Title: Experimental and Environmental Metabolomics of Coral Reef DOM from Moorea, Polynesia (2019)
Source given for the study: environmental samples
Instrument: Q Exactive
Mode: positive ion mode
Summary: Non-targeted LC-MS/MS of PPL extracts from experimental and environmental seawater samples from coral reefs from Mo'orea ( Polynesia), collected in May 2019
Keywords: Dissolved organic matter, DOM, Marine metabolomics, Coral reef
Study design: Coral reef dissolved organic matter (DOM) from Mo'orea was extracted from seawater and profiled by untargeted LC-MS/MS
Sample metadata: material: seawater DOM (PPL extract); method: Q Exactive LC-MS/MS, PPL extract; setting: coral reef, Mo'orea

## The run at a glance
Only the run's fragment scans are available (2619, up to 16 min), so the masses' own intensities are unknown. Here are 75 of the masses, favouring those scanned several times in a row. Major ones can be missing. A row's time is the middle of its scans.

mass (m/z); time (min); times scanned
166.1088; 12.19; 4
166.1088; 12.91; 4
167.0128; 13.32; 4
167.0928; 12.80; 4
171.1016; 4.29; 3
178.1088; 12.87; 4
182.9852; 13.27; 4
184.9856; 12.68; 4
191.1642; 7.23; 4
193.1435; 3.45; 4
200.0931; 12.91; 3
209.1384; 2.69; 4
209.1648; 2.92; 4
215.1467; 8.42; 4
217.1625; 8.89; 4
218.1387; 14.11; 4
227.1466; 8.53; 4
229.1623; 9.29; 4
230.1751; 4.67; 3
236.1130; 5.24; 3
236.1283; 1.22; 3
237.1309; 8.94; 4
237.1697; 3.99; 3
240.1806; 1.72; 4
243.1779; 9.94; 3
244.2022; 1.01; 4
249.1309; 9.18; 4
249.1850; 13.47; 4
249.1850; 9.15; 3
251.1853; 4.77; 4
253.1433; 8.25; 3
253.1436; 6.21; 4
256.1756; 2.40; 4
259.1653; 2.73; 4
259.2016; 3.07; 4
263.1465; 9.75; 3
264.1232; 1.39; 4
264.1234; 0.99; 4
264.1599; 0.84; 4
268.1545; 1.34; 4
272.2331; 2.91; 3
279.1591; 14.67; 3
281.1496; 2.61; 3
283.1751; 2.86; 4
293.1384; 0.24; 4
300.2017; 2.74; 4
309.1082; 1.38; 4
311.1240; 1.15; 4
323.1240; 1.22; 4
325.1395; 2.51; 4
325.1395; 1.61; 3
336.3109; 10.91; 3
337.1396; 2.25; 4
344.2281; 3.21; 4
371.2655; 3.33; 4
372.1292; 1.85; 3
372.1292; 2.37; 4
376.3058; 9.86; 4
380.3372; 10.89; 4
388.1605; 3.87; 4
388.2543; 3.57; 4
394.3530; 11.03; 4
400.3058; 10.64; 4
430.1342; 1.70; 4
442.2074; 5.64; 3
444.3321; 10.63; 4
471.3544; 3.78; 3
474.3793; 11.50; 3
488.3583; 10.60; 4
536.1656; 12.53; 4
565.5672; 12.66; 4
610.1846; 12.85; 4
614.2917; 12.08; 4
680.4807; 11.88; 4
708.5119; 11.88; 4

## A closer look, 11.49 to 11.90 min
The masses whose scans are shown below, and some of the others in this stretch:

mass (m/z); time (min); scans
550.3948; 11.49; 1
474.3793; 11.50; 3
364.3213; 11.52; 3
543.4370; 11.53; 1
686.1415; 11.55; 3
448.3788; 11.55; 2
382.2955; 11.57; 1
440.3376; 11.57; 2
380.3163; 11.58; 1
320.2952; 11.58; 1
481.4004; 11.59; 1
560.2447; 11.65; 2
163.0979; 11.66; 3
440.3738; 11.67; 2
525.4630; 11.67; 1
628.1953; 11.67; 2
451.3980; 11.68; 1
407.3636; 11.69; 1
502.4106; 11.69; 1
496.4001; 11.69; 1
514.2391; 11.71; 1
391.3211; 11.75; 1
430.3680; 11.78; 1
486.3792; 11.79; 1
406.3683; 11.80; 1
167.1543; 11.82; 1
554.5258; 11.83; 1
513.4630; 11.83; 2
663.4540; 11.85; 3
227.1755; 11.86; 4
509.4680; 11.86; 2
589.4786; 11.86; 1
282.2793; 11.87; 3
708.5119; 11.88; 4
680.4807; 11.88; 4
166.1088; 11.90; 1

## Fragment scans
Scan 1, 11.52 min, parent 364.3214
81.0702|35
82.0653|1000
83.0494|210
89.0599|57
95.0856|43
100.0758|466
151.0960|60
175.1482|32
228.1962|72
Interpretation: The ion is C23H42NO2+.
Fragment ions: 82.0653: C5H8N+; 83.0494: C5H7O+; 95.0856: C7H11+; 100.0758: C5H10NO+; 228.1962: C13H26NO2+

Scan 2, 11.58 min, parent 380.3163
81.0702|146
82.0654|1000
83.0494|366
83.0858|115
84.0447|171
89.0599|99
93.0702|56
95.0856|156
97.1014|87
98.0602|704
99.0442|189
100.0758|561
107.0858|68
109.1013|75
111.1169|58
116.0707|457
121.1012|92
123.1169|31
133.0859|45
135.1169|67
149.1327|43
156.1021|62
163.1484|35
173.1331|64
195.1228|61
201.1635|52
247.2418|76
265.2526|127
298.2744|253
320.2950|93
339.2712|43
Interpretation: Likely formula C23H41NO3 ([M+H]+, ion C23H42NO3+).
Fragment ions: 81.0702: C6H9+; 82.0654: C5H8N+; 83.0494: C5H7O+; 83.0858: C6H11+; 84.0447: C4H6NO+; 93.0702: C7H9+; 95.0856: C7H11+; 97.1014: C7H13+; 98.0602: C5H8NO+; 99.0442: C5H7O2+; 100.0758: C5H10NO+; 107.0858: C8H11+; 109.1013: C8H13+; 111.1169: C8H15+; 116.0707: C5H10NO2+; 121.1012: C9H13+; 135.1169: C10H15+; 149.1327: C11H17+; 156.1021: C8H14NO2+; 173.1331: C13H17+; 201.1635: C15H21+; 247.2418: C18H31+; 265.2526: C18H33O+; 298.2744: C18H36NO2+; 320.2950: C21H38NO+

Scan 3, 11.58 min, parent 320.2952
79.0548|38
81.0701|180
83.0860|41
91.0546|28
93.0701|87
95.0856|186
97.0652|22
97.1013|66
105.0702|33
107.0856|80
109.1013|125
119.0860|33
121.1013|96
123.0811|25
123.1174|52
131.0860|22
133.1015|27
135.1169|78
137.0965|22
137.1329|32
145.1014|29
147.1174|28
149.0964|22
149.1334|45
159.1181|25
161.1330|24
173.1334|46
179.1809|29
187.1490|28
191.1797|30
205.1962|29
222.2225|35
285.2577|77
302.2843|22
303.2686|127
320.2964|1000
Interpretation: A weak lead: FA 21:3 amide, C21H37NO, [M+H]+.
Fragment ions: 79.0548: C6H7+; 81.0701: C6H9+; 83.0860: C6H11+; 91.0546: C7H7+; 93.0701: C7H9+; 95.0856: C7H11+; 97.0652: C6H9O+; 97.1013: C7H13+; 105.0702: C8H9+; 107.0856: C8H11+; 109.1013: C8H13+; 119.0860: C9H11+; 121.1013: C9H13+; 123.0811: C8H11O+; 123.1174: C9H15+; 131.0860: C10H11+; 133.1015: C10H13+; 135.1169: C10H15+; 137.0965: C9H13O+; 137.1329: C10H17+; 145.1014: C11H13+; 147.1174: C11H15+; 149.0964: C10H13O+; 149.1334: C11H17+; 161.1330: C12H17+; 173.1334: C13H17+; 191.1797: C14H23+; 222.2225: C15H28N+; 285.2577: C21H33+; 302.2843: C21H36N+; 303.2686: C21H35O+; 320.2964: precursor

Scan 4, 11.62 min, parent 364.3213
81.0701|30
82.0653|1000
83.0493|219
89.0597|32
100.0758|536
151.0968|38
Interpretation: The ion is C23H42NO2+.
Fragment ions: 82.0653: C5H8N+; 83.0493: C5H7O+; 100.0758: C5H10NO+

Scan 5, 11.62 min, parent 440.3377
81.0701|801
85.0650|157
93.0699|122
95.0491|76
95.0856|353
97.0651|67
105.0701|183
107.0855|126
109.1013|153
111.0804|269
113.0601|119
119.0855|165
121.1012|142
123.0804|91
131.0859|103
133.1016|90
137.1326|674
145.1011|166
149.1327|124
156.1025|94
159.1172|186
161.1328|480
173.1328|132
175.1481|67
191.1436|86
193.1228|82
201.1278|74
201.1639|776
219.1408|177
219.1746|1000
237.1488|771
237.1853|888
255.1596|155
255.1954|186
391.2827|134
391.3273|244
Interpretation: Level 4: C25H46NO5+.
Fragment ions: 81.0701: C6H9+; 85.0650: C5H9O+; 93.0699: C7H9+; 95.0491: C6H7O+; 95.0856: C7H11+; 97.0651: C6H9O+; 105.0701: C8H9+; 107.0855: C8H11+; 109.1013: C8H13+; 111.0804: C7H11O+; 113.0601: C6H9O2+; 119.0855: C9H11+; 121.1012: C9H13+; 123.0804: C8H11O+; 131.0859: C10H11+; 133.1016: C10H13+; 137.1326: C10H17+; 145.1011: C11H13+; 149.1327: C11H17+; 156.1025: C8H14NO2+; 159.1172: C12H15+; 161.1328: C12H17+; 173.1328: C13H17+; 175.1481: C13H19+; 191.1436: C13H19O+; 193.1228: C12H17O2+; 201.1278: C14H17O+; 201.1639: C15H21+; 219.1746: C15H23O+; 237.1488: C14H21O3+; 237.1853: C15H25O2+; 255.1596: C14H23O4+; 255.1954: C15H27O3+

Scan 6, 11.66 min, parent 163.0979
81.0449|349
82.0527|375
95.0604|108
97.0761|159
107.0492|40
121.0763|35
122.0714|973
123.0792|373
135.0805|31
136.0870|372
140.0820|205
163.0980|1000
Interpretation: The ion is C8H11N4+.
Fragment ions: 81.0449: C4H5N2+; 95.0604: C5H7N2+; 97.0761: C5H9N2+; 122.0714: C6H8N3+; 123.0792: C6H9N3+•; 136.0870: C7H10N3+; 163.0980: precursor

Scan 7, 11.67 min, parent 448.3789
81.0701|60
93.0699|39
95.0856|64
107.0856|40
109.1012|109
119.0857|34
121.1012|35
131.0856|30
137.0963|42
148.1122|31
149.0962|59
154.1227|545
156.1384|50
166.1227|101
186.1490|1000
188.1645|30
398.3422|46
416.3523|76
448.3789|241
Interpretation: Ion formula probably C28H50NO3+.
Fragment ions: 81.0701: C6H9+; 95.0856: C7H11+; 107.0856: C8H11+; 109.1012: C8H13+; 137.0963: C9H13O+; 149.0962: C10H13O+; 154.1227: C9H16NO+; 156.1384: C9H18NO+; 166.1227: C10H16NO+; 186.1490: C10H20NO2+; 398.3422: C27H44NO+; 416.3523: C27H46NO2+; 448.3789: precursor

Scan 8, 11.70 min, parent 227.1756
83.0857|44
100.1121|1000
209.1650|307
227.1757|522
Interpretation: The ion is C12H23N2O2+.
Fragment ions: 83.0857: C6H11+; 100.1121: C6H14N+; 209.1650: C12H21N2O+; 227.1757: precursor

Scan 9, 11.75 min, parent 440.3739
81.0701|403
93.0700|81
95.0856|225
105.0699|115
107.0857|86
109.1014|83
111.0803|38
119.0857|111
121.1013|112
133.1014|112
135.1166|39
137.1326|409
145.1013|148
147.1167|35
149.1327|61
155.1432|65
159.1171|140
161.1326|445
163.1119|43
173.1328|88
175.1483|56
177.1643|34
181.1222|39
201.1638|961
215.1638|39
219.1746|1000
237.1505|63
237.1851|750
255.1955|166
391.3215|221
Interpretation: The ion is C26H50NO4+.
Fragment ions: 81.0701: C6H9+; 93.0700: C7H9+; 95.0856: C7H11+; 105.0699: C8H9+; 107.0857: C8H11+; 109.1014: C8H13+; 119.0857: C9H11+; 121.1013: C9H13+; 133.1014: C10H13+; 137.1326: C10H17+; 145.1013: C11H13+; 149.1327: C11H17+; 155.1432: C10H19O+; 159.1171: C12H15+; 161.1326: C12H17+; 163.1119: C11H15O+; 173.1328: C13H17+; 175.1483: C13H19+; 201.1638: C15H21+; 219.1746: C15H23O+; 237.1851: C15H25O2+; 255.1955: C15H27O3+; 391.3215: C25H43O3+

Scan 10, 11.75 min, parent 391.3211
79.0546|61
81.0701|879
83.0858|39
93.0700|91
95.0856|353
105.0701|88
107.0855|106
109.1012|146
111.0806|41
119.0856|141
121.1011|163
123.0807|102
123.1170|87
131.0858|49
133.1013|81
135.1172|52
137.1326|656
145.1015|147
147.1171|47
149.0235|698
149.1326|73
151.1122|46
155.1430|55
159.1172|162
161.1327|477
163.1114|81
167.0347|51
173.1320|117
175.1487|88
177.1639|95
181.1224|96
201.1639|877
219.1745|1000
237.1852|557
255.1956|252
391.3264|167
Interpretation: The ion is C25H43O3+.
Fragment ions: 79.0546: C6H7+; 81.0701: C6H9+; 93.0700: C7H9+; 95.0856: C7H11+; 105.0701: C8H9+; 107.0855: C8H11+; 109.1012: C8H13+; 111.0806: C7H11O+; 119.0856: C9H11+; 121.1011: C9H13+; 123.0807: C8H11O+; 123.1170: C9H15+; 131.0858: C10H11+; 133.1013: C10H13+; 135.1172: C10H15+; 137.1326: C10H17+; 145.1015: C11H13+; 147.1171: C11H15+; 149.1326: C11H17+; 151.1122: C10H15O+; 155.1430: C10H19O+; 159.1172: C12H15+; 161.1327: C12H17+; 163.1114: C11H15O+; 173.1320: C13H17+; 175.1487: C13H19+; 177.1639: C13H21+; 181.1224: C11H17O2+; 201.1639: C15H21+; 219.1745: C15H23O+; 237.1852: C15H25O2+; 255.1956: C15H27O3+

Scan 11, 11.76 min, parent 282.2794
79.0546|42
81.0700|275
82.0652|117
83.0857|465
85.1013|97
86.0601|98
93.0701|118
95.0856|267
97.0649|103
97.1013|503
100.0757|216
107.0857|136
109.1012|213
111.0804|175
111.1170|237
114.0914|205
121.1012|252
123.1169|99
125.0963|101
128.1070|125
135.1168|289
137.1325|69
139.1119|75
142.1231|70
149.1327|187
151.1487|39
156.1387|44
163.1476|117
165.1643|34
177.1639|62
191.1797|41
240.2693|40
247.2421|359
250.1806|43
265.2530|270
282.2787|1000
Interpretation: The ion is C18H36NO+. Possibly formed in the source.
Fragment ions: 79.0546: C6H7+; 81.0700: C6H9+; 82.0652: C5H8N+; 83.0857: C6H11+; 85.1013: C6H13+; 86.0601: C4H8NO+; 93.0701: C7H9+; 95.0856: C7H11+; 97.0649: C6H9O+; 97.1013: C7H13+; 100.0757: C5H10NO+; 107.0857: C8H11+; 109.1012: C8H13+; 111.0804: C7H11O+; 111.1170: C8H15+; 114.0914: C6H12NO+; 121.1012: C9H13+; 123.1169: C9H15+; 125.0963: C8H13O+; 128.1070: C7H14NO+; 135.1168: C10H15+; 137.1325: C10H17+; 139.1119: C9H15O+; 142.1231: C8H16NO+; 149.1327: C11H17+; 151.1487: C11H19+; 156.1387: C9H18NO+; 165.1643: C12H21+; 240.2693: C16H34N+; 247.2421: C18H31+; 265.2530: C18H33O+; 282.2787: precursor

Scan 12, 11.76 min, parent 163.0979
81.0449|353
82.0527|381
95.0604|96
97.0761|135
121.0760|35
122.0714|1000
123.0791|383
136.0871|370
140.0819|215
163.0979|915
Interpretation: The ion is C8H11N4+.
Fragment ions: 81.0449: C4H5N2+; 95.0604: C5H7N2+; 97.0761: C5H9N2+; 122.0714: C6H8N3+; 123.0791: C6H9N3+•; 136.0871: C7H10N3+; 163.0979: precursor

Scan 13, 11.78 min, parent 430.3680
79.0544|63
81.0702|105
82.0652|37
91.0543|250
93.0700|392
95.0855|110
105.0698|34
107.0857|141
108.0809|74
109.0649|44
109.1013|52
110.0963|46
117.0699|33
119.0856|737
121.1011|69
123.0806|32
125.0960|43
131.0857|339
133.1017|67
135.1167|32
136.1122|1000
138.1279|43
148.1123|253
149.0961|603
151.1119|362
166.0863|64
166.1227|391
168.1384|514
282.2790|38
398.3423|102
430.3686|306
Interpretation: The ion is C28H48NO2+.
Fragment ions: 79.0544: C6H7+; 81.0702: C6H9+; 91.0543: C7H7+; 93.0700: C7H9+; 95.0855: C7H11+; 107.0857: C8H11+; 108.0809: C7H10N+; 109.0649: C7H9O+; 109.1013: C8H13+; 110.0963: C7H12N+; 119.0856: C9H11+; 121.1011: C9H13+; 125.0960: C8H13O+; 131.0857: C10H11+; 133.1017: C10H13+; 136.1122: C9H14N+; 138.1279: C9H16N+; 148.1123: C10H14N+; 149.0961: C10H13O+; 151.1119: C10H15O+; 166.0863: C9H12NO2+; 166.1227: C10H16NO+; 168.1384: C10H18NO+; 398.3423: C27H44NO+; 430.3686: precursor

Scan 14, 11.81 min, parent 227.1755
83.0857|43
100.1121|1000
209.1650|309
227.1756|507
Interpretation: The ion is C12H23N2O2+.
Fragment ions: 83.0857: C6H11+; 100.1121: C6H14N+; 209.1650: C12H21N2O+; 227.1756: precursor

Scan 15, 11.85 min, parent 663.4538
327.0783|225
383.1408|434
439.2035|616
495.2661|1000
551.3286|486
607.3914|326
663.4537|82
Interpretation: C42H63O4P, seen as [M+H]+. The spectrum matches Tris(2,4-di-tert-butylphenyl)phosphate, C(C)(C)(C)c1cc(C(C)(C)C)ccc1OP(=O)(Oc1ccc(C(C)(C)C)cc1C(C)(C)C)Oc1ccc(C(C)(C)C)cc1C(C)(C)C (MSI level 2).
Fragment ions: 383.1408: C22H24O4P+; 439.2035: C26H32O4P+; 495.2661: C30H40O4P+; 551.3286: C34H48O4P+; 607.3914: C38H56O4P+; 663.4537: precursor

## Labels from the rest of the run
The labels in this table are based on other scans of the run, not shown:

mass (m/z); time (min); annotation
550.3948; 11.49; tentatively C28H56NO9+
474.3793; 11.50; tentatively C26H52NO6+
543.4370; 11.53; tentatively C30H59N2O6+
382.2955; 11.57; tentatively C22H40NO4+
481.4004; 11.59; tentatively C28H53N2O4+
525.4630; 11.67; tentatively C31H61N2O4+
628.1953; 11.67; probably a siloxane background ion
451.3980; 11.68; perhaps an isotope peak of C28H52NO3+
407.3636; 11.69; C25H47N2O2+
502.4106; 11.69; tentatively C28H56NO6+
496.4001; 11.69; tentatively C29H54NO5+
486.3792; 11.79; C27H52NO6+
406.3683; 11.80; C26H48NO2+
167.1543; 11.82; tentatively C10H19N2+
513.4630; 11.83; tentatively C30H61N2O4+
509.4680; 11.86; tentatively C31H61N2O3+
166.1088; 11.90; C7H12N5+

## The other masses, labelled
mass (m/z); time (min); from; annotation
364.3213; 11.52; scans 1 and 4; C23H42NO2+
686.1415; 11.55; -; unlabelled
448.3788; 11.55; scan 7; tentatively C28H50NO3+
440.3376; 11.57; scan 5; C25H46NO5+
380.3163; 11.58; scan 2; probably C23H41NO3 [M+H]+
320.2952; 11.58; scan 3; tentatively FA 21:3 amide, C21H37NO [M+H]+
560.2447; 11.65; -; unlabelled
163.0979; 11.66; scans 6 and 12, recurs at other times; C8H11N4+ (perhaps background, or a peak's tail)
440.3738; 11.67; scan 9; C26H50NO4+
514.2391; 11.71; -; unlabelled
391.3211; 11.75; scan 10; C25H43O3+
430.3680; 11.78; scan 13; C28H48NO2+
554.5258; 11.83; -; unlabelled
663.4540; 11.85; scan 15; putatively Tris(2,4-di-tert-butylphenyl)phosphate, C42H63O4P [M+H]+, usually a lab contaminant
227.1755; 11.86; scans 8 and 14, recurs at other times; C12H23N2O2+ (perhaps background, or a peak's tail)
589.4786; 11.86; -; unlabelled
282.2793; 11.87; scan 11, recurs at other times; C18H36NO+ (perhaps background, or a peak's tail)
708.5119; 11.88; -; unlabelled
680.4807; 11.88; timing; probably [M+NH4]+ of the molecule that gives 663.4540 (putatively Tris(2,4-di-tert-butylphenyl)phosphate), usually a lab contaminant

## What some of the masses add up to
- At 11.85 min, 2 masses probably come from one molecule, putatively Tris(2,4-di-tert-butylphenyl)phosphate (C42H63O4P), usually a lab contaminant: 663.4540 [M+H]+ and 680.4807 [M+NH4]+.